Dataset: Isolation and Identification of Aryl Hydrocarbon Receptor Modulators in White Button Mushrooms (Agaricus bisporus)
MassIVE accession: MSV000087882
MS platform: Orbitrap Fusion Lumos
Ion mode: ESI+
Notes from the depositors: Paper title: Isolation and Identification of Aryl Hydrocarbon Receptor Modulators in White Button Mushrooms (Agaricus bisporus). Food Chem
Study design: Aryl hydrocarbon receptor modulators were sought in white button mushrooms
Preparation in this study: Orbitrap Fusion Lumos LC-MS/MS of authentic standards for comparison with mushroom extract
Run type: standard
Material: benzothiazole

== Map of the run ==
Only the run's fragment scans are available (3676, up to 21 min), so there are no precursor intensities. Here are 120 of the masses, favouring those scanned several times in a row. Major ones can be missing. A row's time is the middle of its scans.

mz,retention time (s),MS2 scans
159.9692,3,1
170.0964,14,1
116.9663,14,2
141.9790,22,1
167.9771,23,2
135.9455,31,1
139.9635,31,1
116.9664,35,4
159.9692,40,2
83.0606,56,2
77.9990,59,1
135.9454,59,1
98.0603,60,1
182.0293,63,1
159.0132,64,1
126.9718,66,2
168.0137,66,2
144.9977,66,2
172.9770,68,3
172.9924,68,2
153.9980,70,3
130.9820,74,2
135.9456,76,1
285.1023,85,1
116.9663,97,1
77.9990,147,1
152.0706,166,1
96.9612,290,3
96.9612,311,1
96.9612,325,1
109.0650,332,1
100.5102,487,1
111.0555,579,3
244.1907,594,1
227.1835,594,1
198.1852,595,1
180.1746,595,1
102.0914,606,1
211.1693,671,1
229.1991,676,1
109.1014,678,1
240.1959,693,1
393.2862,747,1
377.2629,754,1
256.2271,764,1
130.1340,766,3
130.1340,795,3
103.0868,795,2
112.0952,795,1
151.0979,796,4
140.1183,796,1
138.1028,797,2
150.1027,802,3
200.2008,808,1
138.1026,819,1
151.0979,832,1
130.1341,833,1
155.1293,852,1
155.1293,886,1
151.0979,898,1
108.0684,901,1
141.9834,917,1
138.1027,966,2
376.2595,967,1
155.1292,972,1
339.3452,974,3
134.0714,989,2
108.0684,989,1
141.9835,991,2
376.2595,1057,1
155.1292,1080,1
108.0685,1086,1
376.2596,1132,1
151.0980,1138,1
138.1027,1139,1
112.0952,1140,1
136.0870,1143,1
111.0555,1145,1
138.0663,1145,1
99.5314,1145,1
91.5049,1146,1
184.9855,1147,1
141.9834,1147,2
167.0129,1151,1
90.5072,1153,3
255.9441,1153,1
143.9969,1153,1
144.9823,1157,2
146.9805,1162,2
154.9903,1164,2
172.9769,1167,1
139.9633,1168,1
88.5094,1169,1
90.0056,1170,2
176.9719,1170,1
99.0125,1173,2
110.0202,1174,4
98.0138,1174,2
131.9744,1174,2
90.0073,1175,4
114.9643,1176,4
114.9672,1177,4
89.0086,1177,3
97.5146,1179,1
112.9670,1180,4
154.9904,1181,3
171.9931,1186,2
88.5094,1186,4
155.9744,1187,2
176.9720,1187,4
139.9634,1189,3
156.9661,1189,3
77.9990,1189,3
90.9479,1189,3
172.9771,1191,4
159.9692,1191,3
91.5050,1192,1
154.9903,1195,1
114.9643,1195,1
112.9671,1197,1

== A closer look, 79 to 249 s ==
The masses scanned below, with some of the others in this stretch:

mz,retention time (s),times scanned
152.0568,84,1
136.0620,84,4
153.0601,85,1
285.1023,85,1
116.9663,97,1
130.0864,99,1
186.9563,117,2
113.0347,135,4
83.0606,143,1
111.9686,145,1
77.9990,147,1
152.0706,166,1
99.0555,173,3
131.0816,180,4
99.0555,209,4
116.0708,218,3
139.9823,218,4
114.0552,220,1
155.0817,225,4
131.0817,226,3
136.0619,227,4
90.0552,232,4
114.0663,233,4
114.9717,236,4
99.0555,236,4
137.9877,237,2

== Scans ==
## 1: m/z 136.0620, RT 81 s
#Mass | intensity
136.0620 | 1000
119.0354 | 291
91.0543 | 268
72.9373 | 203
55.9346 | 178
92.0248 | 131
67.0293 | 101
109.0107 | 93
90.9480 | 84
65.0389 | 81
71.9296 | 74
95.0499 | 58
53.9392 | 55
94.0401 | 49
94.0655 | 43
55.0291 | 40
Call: Composition C5H6N5+; not identified further.

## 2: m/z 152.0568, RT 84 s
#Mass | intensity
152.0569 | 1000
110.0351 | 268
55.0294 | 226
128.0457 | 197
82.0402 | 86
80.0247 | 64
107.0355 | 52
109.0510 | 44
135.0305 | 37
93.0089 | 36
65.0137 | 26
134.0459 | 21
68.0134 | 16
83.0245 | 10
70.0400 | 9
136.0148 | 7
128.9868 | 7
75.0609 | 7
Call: Composition C5H6N5O+; not identified further. Likely class: Imidazopyrimidines.
Fragment ions: 55.0294: C2H3N2+ (C3H3N3O lost); 65.0137: C3HN2+ (C2H5N3O lost); 68.0134: C3H2NO+ (C2H4N4 lost); 80.0247: C3H2N3+ (C2H4N2O lost); 82.0402: C3H4N3+ (C2H2N2O lost); 93.0089: C4HN2O+ (CH5N3 lost); 107.0355: C4H3N4+ (CH3NO lost); 109.0510: C4H5N4+ (HNCO lost); 110.0351: C4H4N3O+ (CH2N2 lost); 134.0459: C5H4N5+ (H2O lost); 135.0305: C5H3N4O+ (NH3 lost); 152.0569: C5H6N5O+ precursor

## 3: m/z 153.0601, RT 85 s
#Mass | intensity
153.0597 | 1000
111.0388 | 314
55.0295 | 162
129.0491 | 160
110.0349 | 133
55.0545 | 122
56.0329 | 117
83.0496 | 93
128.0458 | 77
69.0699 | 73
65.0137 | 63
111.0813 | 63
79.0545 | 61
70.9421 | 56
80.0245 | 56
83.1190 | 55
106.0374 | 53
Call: Composition C5H6N5O+; not identified further. The selected precursor is its M+1 isotope peak.

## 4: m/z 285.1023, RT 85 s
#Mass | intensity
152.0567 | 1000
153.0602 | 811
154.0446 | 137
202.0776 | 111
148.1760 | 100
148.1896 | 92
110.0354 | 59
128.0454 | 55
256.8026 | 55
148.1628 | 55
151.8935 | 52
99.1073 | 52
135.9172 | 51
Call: Precursor loses C5H8O4 to 153.0602. Small ions: 110.0354 C4H4N3O+.

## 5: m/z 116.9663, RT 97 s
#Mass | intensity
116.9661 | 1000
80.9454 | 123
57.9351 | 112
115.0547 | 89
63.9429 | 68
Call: Reads as inorganic or metal-containing ion.

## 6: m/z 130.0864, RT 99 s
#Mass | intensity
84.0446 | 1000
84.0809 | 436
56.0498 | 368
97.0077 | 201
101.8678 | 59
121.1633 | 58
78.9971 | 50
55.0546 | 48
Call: [M+H]+ of C6H11NO2; best candidate, uncertain: Pipecolic acid, O=C(O)C1CCCCN1.
Chance of each structure for C6H11NO2 [M+H]+: Pipecolic acid, O=C(O)C1CCCCN1 (0.66); something else (0.34)
Fragment ions: 55.0546: C4H7+ (C2H5NO2 lost); 56.0498: C3H6N+ (C3H6O2 lost); 84.0446: C4H6NO+ (C2H6O lost); 84.0809: C5H10N+ (CH2O2 lost)

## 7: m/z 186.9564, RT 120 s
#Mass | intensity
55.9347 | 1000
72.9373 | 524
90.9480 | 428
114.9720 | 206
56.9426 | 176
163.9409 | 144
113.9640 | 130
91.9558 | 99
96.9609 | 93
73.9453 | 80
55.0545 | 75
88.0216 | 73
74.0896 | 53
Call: Reads as inorganic or metal-containing ion.

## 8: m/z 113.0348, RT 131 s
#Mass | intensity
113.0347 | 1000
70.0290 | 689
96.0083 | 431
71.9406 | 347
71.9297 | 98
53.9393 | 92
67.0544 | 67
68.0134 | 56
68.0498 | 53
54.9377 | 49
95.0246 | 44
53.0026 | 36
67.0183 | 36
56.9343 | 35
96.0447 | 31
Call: [M+H]+ of C4H4N2O2, probably Uracil, O=c1cc[nH]c(=O)[nH]1.
Chance of each structure for C4H4N2O2 [M+H]+: Uracil, O=c1cc[nH]c(=O)[nH]1 (0.71); 4-iminooxazin-3-one, N=c1cco[nH]c1=O (0.04); something else (0.25)
Fragment ions: 53.0026: C3HO+ (CH4N2O lost); 68.0134: C3H2NO+ (CH3NO lost); 70.0290: C3H4NO+ (HNCO lost); 95.0246: C4H3N2O+ (H2O lost); 96.0083: C4H2NO2+ (NH3 lost); 113.0347: C4H5N2O2+ precursor

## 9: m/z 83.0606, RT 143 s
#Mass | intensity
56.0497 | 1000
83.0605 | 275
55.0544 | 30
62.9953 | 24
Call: Likely formula C4H6N2 ([M+H]+, ion C4H7N2+).
Chance of each structure for C4H6N2 [M+H]+: Fomepizole, Cc1cn[nH]c1 (0.41); 4-methylimidazole, Cc1cnc[nH]1 (0.06); 1-Methylimidazole, Cn1ccnc1 (0.06); something else (0.47)
Fragment ions: 56.0497: C3H6N+ (HCN lost); 83.0605: C4H7N2+ precursor

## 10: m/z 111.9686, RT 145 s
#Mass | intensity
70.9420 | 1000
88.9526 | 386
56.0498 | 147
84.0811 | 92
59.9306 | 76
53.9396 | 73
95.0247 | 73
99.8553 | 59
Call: Reads as inorganic or metal-containing ion.

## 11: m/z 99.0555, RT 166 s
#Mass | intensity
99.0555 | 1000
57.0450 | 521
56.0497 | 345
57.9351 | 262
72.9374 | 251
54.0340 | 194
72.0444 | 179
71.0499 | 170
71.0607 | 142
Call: Ion formula probably C4H7N2O+.
Fragment ions: 54.0340: C3H4N+ (CH3NO lost); 56.0497: C3H6N+ (HNCO lost); 57.0450: C2H5N2+ (C2H2O lost); 71.0607: C3H7N2+ (CO lost); 72.0444: C3H6NO+ (HCN lost); 99.0555: C4H7N2O+ precursor

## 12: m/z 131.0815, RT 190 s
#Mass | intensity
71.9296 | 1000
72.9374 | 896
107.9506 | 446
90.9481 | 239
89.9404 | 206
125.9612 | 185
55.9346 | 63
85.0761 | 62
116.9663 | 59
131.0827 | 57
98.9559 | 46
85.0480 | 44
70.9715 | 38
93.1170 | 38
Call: Reads as inorganic or metal-containing ion.

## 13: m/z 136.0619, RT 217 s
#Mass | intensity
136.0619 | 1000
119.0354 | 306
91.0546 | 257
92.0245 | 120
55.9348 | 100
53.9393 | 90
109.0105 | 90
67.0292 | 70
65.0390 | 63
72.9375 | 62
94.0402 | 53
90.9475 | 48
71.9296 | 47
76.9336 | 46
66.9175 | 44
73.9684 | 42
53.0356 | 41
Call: Composition C5H6N5+; not identified further.

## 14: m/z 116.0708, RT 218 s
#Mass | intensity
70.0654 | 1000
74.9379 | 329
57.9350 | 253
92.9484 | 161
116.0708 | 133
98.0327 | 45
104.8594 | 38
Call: Likely Proline, O=C(O)C1CCCN1 or a close isomer (C5H9NO2, [M+H]+).
Chance of each structure for C5H9NO2 [M+H]+: Proline, O=C(O)C1CCCN1 (0.47); something else (0.53)
Fragment ions: 70.0654: C4H8N+ (CH2O2 lost); 116.0708: C5H10NO2+ precursor

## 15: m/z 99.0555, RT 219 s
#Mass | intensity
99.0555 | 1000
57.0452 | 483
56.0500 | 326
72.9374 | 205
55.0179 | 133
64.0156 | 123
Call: Ion formula probably C4H7N2O+.
Fragment ions: 55.0179: C3H3O+ (CH4N2 lost); 56.0500: C3H6N+ (HNCO lost); 57.0452: C2H5N2+ (C2H2O lost); 99.0555: C4H7N2O+ precursor

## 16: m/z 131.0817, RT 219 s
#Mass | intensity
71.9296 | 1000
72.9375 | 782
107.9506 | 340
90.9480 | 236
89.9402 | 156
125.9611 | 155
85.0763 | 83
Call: Reads as inorganic or metal-containing ion.

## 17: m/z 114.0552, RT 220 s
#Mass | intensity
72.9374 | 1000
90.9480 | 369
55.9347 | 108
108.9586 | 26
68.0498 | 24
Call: Ion formula probably C5H8NO2+. Some main peaks are unassigned, so the spectrum may be mixed.

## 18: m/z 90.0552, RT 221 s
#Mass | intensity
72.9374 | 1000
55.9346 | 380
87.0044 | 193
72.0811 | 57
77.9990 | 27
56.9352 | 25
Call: Ion formula probably C3H8NO2+. Some main peaks are unassigned, so the spectrum may be mixed.

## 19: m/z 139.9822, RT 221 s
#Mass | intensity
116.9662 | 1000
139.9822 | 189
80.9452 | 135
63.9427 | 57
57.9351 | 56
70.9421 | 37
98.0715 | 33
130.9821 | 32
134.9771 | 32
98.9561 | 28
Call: Reads as inorganic or metal-containing ion.

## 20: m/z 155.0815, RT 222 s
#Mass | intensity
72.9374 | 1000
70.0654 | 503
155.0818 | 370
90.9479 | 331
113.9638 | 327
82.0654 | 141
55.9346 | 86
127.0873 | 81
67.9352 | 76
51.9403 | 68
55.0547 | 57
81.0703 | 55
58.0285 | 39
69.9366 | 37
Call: Ion formula probably C7H11N2O2+. Some main peaks are unassigned, so the spectrum may be mixed.

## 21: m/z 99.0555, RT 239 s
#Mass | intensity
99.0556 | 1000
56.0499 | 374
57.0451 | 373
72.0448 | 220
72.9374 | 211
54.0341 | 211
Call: Likely formula C4H6N2O ([M+H]+, ion C4H7N2O+).
Fragment ions: 54.0341: C3H4N+ (CH3NO lost); 56.0499: C3H6N+ (HNCO lost); 57.0451: C2H5N2+ (C2H2O lost); 72.0448: C3H6NO+ (HCN lost); 99.0556: C4H7N2O+ precursor

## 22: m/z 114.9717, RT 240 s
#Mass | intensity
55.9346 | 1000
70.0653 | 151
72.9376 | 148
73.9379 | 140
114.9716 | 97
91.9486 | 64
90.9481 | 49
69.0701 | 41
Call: Reads as inorganic or metal-containing ion.

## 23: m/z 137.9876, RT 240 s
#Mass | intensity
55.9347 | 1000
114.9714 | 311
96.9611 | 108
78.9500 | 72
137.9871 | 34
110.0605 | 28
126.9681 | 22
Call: Reads as inorganic or metal-containing ion.

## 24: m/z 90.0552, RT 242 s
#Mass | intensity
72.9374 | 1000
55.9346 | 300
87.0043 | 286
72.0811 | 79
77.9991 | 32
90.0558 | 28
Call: Ion formula probably C3H8NO2+. Some main peaks are unassigned, so the spectrum may be mixed.

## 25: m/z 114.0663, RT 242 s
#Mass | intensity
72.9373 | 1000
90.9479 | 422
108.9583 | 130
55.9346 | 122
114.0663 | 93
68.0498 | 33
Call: Ion formula probably C4H8N3O+. This scan alone may not settle the call. Some main peaks are unassigned, so the spectrum may be mixed.

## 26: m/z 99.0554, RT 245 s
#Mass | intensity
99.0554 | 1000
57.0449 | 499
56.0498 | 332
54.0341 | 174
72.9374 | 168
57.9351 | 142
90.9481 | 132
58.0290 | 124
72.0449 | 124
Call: Likely formula C4H6N2O ([M+H]+, ion C4H7N2O+).
Fragment ions: 54.0341: C3H4N+ (CH3NO lost); 56.0498: C3H6N+ (HNCO lost); 57.0449: C2H5N2+ (C2H2O lost); 58.0290: C2H4NO+ (C2H3N lost); 72.0449: C3H6NO+ (HCN lost); 99.0554: C4H7N2O+ precursor

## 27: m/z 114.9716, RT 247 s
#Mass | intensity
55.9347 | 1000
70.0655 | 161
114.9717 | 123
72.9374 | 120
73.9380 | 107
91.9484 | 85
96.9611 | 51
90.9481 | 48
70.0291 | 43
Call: Reads as inorganic or metal-containing ion.

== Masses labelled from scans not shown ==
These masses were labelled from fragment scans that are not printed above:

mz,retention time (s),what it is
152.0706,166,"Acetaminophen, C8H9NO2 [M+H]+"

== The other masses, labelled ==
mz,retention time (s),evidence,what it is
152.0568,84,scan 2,C5H6N5O+
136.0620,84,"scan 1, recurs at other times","probably C5H6N5+ (perhaps background, or a peak's tail)"
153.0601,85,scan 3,perhaps an isotope peak of C5H6N5O+
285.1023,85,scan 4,unknown
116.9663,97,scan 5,probably an inorganic or metal-containing ion
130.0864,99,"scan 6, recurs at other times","tentatively Pipecolic acid, C6H11NO2 [M+H]+ (perhaps background, or a peak's tail)"
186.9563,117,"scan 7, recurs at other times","probably an inorganic or metal-containing ion (perhaps background, or a peak's tail)"
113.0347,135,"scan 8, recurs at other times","likely Uracil, C4H4N2O2 [M+H]+ (perhaps background, or a peak's tail)"
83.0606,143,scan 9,probably C4H6N2 [M+H]+
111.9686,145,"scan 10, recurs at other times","probably an inorganic or metal-containing ion (perhaps background, or a peak's tail)"
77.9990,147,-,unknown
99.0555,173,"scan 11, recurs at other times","tentatively C4H7N2O+ (perhaps background, or a peak's tail)"
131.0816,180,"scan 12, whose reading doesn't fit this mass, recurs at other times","unknown (perhaps background, or a peak's tail)"
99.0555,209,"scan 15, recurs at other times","tentatively C4H7N2O+ (perhaps background, or a peak's tail)"
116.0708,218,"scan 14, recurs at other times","likely Proline or an isomer, C5H9NO2 [M+H]+ (perhaps background, or a peak's tail)"
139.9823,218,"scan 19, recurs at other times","probably an inorganic or metal-containing ion (perhaps background, or a peak's tail)"
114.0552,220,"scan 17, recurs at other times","tentatively C5H8NO2+ (the spectrum may be mixed) (perhaps background, or a peak's tail)"
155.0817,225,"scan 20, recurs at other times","tentatively C7H11N2O2+ (the spectrum may be mixed) (perhaps background, or a peak's tail)"
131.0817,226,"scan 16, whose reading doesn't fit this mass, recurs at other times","unknown (perhaps background, or a peak's tail)"
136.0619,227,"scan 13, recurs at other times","probably C5H6N5+ (perhaps background, or a peak's tail)"
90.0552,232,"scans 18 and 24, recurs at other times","tentatively C3H8NO2+ (the spectrum may be mixed) (perhaps background, or a peak's tail)"
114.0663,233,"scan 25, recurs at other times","tentatively C4H8N3O+ (the spectrum may be mixed) (perhaps background, or a peak's tail)"
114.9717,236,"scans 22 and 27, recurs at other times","probably an inorganic or metal-containing ion (perhaps background, or a peak's tail)"
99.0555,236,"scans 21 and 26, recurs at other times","probably C4H6N2O [M+H]+ (perhaps background, or a peak's tail)"
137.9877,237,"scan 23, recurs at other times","probably an inorganic or metal-containing ion (perhaps background, or a peak's tail)"